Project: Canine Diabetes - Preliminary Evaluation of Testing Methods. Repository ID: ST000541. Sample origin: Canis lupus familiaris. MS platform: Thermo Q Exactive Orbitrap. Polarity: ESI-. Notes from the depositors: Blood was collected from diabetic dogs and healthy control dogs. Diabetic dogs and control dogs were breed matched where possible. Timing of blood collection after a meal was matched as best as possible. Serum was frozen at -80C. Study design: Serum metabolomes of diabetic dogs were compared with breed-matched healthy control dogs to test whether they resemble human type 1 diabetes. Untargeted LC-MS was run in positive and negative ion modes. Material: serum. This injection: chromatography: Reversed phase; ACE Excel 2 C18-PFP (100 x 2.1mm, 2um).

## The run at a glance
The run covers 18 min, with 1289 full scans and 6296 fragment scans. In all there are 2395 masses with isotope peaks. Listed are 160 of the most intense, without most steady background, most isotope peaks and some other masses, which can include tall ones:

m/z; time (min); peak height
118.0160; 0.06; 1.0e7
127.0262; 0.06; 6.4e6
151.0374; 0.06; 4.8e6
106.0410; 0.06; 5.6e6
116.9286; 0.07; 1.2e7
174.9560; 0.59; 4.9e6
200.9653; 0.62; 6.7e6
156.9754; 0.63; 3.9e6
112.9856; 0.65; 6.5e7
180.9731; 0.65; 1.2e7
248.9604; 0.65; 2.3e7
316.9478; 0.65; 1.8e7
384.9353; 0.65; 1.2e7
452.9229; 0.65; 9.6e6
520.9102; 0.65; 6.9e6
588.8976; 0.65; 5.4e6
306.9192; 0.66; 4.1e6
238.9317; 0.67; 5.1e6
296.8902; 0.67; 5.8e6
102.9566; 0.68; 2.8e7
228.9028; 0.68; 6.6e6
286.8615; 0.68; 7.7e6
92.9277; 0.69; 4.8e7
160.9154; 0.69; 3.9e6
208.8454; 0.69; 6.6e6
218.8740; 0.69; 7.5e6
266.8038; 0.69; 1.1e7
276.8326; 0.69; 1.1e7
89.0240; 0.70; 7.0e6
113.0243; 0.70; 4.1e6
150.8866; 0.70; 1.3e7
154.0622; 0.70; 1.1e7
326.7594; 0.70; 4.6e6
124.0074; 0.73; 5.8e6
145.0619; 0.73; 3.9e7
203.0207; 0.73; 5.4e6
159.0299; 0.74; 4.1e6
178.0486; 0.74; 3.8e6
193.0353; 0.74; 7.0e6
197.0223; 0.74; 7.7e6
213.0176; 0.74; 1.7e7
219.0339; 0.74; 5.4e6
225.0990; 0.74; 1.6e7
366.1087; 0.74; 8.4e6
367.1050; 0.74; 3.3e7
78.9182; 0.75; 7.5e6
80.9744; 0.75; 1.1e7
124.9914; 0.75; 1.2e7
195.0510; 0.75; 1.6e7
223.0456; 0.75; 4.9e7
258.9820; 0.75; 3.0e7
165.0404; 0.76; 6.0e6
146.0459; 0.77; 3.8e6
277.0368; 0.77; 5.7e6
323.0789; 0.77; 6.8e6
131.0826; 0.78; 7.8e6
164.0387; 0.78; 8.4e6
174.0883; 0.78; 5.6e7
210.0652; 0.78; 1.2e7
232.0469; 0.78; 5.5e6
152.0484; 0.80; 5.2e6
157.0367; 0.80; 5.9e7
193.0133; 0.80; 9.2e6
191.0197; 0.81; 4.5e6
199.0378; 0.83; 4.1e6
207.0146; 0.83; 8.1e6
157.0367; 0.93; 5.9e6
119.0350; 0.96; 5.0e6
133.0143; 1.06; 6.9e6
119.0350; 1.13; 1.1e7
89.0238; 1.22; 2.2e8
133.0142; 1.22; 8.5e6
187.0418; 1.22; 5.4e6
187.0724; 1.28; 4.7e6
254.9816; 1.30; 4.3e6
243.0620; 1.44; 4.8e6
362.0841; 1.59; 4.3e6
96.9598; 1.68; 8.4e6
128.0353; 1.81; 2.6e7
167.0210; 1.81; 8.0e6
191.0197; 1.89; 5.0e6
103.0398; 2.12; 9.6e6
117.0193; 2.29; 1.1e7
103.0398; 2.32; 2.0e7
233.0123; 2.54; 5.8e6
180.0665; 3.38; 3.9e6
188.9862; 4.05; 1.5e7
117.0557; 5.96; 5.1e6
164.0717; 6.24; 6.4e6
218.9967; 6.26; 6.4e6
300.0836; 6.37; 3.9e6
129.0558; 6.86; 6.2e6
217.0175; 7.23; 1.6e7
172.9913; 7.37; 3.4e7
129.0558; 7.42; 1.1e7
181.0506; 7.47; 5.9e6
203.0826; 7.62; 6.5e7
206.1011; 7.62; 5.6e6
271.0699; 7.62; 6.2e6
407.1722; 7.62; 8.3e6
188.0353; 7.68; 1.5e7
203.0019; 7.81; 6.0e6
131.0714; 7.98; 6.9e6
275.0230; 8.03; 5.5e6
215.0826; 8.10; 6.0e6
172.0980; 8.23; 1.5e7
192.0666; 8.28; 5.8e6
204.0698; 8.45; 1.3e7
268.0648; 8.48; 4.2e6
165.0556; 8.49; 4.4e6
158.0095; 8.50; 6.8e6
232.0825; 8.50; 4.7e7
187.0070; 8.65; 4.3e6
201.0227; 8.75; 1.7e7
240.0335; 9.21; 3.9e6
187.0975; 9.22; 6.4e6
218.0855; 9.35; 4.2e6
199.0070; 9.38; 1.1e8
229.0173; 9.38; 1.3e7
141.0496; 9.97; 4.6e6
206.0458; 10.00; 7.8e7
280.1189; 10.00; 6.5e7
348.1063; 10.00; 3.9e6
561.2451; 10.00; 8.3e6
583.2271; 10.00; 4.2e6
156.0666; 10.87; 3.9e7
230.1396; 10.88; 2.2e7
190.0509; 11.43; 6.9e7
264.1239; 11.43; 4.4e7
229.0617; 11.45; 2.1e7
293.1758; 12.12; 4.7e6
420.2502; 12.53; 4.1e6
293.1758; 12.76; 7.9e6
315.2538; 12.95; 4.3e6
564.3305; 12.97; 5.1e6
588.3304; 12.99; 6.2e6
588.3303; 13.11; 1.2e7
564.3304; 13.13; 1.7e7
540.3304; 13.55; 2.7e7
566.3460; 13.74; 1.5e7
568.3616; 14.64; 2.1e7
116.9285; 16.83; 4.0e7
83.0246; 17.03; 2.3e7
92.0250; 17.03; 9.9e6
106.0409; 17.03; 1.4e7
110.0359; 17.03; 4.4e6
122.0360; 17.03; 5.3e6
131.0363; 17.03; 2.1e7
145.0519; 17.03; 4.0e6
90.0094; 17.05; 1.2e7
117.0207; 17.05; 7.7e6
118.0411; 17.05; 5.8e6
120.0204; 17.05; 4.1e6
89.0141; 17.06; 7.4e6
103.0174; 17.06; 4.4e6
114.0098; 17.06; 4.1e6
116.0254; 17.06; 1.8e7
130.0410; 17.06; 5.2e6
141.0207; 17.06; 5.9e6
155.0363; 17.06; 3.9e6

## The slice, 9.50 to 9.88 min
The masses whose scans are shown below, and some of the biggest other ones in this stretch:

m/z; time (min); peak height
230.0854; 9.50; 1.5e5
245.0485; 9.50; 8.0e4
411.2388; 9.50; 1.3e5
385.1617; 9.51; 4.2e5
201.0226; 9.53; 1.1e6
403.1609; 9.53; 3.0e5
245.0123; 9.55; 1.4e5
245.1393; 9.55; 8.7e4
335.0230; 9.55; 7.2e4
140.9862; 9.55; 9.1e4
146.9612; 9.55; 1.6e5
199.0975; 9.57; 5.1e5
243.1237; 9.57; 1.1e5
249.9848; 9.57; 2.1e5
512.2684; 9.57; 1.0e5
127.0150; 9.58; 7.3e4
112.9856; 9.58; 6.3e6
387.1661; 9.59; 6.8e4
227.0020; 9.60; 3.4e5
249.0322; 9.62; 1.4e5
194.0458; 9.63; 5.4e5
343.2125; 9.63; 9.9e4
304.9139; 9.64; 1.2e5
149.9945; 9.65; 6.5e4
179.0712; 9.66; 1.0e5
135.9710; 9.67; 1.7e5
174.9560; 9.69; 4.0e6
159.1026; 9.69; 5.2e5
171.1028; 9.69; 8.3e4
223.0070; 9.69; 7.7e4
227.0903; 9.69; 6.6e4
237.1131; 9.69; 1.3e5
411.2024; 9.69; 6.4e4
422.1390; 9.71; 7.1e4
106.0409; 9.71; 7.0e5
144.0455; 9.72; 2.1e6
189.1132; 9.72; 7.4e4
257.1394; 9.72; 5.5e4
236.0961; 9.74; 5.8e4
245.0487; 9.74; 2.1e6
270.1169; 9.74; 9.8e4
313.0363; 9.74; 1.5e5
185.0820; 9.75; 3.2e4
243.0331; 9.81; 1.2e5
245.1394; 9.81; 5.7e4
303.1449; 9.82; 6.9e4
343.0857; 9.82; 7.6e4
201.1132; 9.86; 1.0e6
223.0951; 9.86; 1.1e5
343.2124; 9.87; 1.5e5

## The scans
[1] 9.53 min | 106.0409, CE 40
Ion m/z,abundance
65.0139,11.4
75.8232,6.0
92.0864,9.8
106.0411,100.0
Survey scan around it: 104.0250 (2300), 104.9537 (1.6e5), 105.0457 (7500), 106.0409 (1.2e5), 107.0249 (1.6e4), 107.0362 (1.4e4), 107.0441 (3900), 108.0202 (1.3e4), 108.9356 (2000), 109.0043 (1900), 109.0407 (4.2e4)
Best ion formula, uncertain: C5H4N3-.

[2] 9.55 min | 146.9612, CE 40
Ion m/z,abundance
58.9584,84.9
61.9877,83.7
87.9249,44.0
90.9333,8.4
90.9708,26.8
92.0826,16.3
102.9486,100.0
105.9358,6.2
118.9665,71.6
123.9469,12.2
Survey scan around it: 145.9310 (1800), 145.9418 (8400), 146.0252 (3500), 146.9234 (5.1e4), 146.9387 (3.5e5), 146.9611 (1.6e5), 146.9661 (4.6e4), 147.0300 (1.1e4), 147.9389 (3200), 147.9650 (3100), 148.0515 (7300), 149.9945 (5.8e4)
Likely inorganic or metal-containing ion. The spectrum may be mixed.

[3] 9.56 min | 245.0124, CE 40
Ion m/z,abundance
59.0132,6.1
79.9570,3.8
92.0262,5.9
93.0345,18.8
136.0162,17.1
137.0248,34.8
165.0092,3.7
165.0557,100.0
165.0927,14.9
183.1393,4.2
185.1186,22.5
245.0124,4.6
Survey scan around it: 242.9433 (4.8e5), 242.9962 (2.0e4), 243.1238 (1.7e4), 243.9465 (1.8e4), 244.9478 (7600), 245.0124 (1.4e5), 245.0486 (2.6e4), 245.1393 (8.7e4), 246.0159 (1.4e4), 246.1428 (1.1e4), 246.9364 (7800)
The ion is C9H9O6S-. Likely class: Benzene and substituted derivatives.
Assigned peaks:
  59.0132 C2H3O2- (C7H6O4S lost)
  93.0345 C6H5O- (C3H4O5S lost)
  136.0162 C7H4O3-•
  137.0248 C7H5O3- (C2H4O3S lost)
  165.0557 C9H9O3- (SO3 lost)
  245.0124 C9H9O6S- (precursor)

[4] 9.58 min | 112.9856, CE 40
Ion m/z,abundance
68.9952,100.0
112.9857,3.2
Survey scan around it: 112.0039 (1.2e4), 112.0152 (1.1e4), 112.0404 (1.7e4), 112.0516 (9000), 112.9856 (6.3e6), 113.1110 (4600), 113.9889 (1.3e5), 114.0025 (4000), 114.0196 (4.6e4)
[M-H]- of C2HF3O2, probably Trifluoroacetic acid, O=C(O)C(F)(F)F.
Possible structures for C2HF3O2 [M-H]- (probability):
  Trifluoroacetic acid, O=C(O)C(F)(F)F: 81%
  something else: 19%
Assigned peaks:
  68.9952 CF3- (CO2 lost)
  112.9857 C2F3O2- (precursor)

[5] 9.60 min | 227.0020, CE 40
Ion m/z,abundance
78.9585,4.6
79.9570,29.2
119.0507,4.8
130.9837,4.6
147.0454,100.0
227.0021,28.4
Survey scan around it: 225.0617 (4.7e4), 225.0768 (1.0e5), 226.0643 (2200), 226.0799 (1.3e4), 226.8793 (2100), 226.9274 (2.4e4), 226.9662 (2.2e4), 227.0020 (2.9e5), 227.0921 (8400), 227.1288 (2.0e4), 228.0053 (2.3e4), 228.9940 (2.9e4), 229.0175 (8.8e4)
Likely formula C9H8O5S ([M-H]-, ion C9H7O5S-).
Possible structures for C9H8O5S [M-H]- (probability):
  {4-[(1E)-3-oxoprop-1-en-1-yl]phenyl}oxidanesulfonic acid, O=CC=Cc1ccc(OS(=O)(=O)O)cc1: 10%
  something else: 90%
Assigned peaks:
  119.0507 C8H7O- (CO4S lost)
  147.0454 C9H7O2- (SO3 lost)
  227.0021 C9H7O5S- (precursor)

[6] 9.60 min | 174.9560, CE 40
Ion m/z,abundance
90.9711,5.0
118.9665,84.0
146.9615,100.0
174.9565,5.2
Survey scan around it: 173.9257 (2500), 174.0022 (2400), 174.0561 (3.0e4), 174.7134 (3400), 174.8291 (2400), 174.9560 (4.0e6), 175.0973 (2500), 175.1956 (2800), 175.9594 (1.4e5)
Probably not a sample metabolite as such: calcium adduct ion, CaC3H3O6-.

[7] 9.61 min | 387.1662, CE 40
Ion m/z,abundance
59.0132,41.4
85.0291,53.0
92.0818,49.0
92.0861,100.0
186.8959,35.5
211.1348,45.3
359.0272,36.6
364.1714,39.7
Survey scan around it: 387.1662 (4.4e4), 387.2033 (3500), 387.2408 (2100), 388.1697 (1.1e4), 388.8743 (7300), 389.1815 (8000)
The ion is C18H27O9-. This scan alone may not settle the call. Much of the strong signal is not assigned to this ion.

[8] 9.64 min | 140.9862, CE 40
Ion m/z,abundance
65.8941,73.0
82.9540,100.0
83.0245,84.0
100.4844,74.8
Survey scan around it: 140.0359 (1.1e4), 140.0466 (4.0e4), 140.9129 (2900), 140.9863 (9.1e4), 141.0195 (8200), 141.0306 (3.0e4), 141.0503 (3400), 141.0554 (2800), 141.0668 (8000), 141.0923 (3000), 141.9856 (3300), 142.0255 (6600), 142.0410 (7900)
Best ion formula, uncertain: C2H5O5S-. Much of the strong signal is not assigned to this ion.

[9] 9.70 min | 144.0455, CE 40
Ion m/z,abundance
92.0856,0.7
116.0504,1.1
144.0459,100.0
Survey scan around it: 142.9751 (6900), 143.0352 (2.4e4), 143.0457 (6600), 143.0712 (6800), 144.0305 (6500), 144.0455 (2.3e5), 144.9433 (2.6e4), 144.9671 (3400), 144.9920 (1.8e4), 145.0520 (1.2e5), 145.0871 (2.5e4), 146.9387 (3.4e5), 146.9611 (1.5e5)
Likely formula C9H7NO ([M-H]-, ion C9H6NO-).
Assigned peaks:
  116.0504 C8H6N- (CO lost)
  144.0459 C9H6NO- (precursor)

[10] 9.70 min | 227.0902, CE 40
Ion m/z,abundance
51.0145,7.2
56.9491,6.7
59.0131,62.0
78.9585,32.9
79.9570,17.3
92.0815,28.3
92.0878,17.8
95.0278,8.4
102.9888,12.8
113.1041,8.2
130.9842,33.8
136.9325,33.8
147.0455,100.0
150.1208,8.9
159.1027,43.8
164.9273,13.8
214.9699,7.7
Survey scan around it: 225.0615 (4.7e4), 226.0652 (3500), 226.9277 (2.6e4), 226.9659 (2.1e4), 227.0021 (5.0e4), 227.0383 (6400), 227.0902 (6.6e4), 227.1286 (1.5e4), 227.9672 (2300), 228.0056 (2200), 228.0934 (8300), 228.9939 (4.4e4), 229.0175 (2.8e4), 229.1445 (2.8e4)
The ion is C9H16NaO5-. Another ion of the same compound would help confirm this. The spectrum may be mixed.

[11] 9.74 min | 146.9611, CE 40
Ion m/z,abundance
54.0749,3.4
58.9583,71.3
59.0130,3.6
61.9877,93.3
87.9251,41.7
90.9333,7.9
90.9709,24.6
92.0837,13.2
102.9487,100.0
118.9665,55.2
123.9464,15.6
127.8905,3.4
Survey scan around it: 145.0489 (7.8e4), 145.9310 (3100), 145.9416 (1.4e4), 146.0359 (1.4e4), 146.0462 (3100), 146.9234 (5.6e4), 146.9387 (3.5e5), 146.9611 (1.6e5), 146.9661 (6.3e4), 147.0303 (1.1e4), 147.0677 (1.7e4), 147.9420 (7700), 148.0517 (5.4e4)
Likely inorganic or metal-containing ion. The spectrum may be mixed.

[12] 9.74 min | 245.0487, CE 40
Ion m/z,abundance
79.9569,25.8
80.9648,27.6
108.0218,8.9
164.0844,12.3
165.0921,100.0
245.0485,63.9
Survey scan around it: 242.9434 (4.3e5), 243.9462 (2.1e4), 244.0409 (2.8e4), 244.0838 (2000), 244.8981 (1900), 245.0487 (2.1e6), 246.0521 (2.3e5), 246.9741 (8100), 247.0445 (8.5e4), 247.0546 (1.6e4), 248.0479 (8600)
The ion is C10H13O5S-. Likely class: Organic sulfuric acids and derivatives.
Assigned peaks:
  80.9648 HO3S- (C10H12O2 lost)
  164.0844 C10H12O2-•
  165.0921 C10H13O2- (SO3 lost)
  245.0485 C10H13O5S- (precursor)

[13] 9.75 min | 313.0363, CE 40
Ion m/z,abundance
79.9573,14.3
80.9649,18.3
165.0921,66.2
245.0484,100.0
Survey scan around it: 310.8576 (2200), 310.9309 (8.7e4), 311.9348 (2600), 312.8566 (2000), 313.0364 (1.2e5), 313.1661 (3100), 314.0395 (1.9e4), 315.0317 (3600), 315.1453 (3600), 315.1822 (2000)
Likely formula C10H14O5S ([M-H+HCOONa]-, ion C11H14NaO7S-). Another ion of the same compound would help confirm this.
Assigned peaks:
  80.9649 HO3S-
  165.0921 C10H13O2- (CHNaO5S lost)
  245.0484 C10H13O5S- (CHNaO2 lost)

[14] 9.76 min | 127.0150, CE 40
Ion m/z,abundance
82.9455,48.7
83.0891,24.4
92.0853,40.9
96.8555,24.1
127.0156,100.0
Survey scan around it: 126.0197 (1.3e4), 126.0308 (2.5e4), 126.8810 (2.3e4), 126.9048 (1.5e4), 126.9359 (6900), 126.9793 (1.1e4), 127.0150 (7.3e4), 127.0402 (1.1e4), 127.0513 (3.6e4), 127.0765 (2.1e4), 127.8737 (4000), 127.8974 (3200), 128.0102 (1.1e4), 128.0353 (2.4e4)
Best ion formula, uncertain: C4H3N2O3-. The spectrum may be mixed.

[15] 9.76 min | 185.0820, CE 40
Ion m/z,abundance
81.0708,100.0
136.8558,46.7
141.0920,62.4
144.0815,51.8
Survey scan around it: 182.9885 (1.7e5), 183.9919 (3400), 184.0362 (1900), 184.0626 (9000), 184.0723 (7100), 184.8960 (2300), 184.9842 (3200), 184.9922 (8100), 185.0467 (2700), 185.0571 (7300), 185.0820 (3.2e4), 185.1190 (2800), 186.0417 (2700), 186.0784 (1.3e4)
Likely formula C9H14O4 ([M-H]-, ion C9H13O4-).
Possible structures for C9H14O4 [M-H]- (probability):
  3-methoxycarbonyl-4-methylhex-2-enoic acid, CCC(C)C(=CC(=O)O)C(=O)OC: 14%
  1,1-Cyclopentanediacetic acid, O=C(O)CC1(CC(=O)O)CCCC1: 4%
  something else: 82%
Assigned peaks:
  81.0708 C6H9- (C3H4O4 lost)
  141.0920 C8H13O2- (CO2 lost)

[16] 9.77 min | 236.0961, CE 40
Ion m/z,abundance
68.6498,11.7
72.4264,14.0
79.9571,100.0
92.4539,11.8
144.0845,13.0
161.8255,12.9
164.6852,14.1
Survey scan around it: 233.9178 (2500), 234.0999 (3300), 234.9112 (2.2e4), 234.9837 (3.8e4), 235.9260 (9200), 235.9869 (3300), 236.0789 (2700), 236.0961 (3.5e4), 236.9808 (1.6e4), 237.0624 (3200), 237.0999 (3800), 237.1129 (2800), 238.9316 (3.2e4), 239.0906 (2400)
Likely formula C9H19NO4S ([M-H]-, ion C9H18NO4S-).
Possible structures for C9H19NO4S [M-H]- (probability):
  3-(cyclohexylamino)-2-hydroxy-1-propanesulfonic acid, O=S(=O)(O)CC(O)CNC1CCCCC1: 14%
  something else: 86%
Assigned peaks:
  144.0845 C7H14NS- (C2H4O4 lost)

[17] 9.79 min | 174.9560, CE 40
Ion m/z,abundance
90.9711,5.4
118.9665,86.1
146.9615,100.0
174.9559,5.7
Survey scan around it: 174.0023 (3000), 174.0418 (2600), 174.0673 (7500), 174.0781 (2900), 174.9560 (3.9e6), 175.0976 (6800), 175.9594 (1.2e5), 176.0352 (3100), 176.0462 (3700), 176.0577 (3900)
Probably not a sample metabolite as such: calcium adduct ion, CaC3H3O6-.

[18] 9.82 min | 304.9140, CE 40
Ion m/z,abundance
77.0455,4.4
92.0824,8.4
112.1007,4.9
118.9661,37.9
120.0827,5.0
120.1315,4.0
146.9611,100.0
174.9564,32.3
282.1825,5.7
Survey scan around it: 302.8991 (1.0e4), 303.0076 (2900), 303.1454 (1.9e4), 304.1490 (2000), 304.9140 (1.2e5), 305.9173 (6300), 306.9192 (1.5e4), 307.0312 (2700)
Likely inorganic or metal-containing ion.

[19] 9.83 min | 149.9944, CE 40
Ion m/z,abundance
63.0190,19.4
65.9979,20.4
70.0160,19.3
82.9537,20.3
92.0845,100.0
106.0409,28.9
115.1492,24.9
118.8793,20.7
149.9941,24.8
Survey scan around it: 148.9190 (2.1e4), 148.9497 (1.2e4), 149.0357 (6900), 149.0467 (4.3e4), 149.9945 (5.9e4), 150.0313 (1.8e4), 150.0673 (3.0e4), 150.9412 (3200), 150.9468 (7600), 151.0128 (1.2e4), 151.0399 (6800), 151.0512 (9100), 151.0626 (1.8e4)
Unassigned.

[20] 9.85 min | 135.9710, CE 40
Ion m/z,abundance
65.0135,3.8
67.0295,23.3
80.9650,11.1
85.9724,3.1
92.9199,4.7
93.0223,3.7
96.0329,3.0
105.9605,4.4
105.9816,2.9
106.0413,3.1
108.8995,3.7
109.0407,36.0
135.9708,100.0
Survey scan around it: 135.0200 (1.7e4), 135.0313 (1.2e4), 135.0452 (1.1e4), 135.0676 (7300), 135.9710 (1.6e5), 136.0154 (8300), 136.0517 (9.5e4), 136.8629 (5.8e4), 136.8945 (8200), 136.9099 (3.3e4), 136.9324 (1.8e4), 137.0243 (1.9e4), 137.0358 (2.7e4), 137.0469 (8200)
Likely formula C2H3NO4S ([M-H]-, ion C2H2NO4S-).

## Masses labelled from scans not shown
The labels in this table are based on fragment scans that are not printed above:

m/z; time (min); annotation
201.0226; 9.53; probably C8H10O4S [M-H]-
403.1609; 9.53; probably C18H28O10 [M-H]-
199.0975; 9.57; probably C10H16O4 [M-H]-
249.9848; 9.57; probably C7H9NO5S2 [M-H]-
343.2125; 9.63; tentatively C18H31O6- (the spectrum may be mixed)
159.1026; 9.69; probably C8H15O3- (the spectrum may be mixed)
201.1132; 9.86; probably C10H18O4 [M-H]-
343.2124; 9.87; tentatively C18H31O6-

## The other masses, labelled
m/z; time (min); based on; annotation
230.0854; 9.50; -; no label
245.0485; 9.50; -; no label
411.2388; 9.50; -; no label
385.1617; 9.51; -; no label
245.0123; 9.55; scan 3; C9H9O6S-
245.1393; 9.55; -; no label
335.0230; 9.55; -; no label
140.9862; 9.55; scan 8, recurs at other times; tentatively C2H5O5S- (the spectrum may be mixed) (perhaps background, or a peak's tail)
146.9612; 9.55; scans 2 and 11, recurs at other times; probably an inorganic or metal-containing ion (perhaps background, or a peak's tail)
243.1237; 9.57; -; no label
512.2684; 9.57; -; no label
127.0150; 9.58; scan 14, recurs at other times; tentatively C4H3N2O3- (the spectrum may be mixed) (perhaps background, or a peak's tail)
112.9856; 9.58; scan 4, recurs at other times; likely Trifluoroacetic acid, C2HF3O2 [M-H]-, usually a lab contaminant (perhaps background, or a peak's tail)
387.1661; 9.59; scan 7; probably C18H27O9- (the spectrum may be mixed)
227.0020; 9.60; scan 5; probably C9H8O5S [M-H]-
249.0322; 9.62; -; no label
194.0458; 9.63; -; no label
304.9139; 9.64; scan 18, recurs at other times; probably an inorganic or metal-containing ion (perhaps background, or a peak's tail)
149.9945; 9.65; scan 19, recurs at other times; no label (perhaps background, or a peak's tail)
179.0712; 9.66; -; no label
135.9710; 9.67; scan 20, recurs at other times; probably C2H3NO4S [M-H]- (perhaps background, or a peak's tail)
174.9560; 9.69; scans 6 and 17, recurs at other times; probably a calcium adduct ion (perhaps background, or a peak's tail)
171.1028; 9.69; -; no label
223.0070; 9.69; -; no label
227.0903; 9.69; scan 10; probably C9H16NaO5- (the spectrum may be mixed)
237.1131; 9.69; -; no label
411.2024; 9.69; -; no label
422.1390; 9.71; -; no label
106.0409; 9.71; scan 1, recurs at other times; tentatively C5H4N3- (perhaps background, or a peak's tail)
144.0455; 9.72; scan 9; probably C9H7NO [M-H]-
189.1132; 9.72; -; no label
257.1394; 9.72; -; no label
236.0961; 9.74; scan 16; probably C9H19NO4S [M-H]-
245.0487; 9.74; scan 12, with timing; probably [M-H]- of the molecule that gives 313.0363 (C10H14O5S)
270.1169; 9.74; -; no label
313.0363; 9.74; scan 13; probably C10H14O5S [M-H+HCOONa]-
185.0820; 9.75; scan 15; probably C9H14O4 [M-H]-
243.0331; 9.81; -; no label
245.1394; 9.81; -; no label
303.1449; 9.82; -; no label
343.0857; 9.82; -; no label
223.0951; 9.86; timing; probably [M+Na-2H]- of the molecule that gives 201.1132 (C10H18O4)

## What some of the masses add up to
- At 9.74 min, 2 masses probably come from one molecule, C10H14O5S: 313.0363 [M-H+HCOONa]- and 245.0487 [M-H]-.
- At 9.86 min, 2 masses probably come from one molecule, C10H18O4: 201.1132 [M-H]- and 223.0951 [M+Na-2H]-.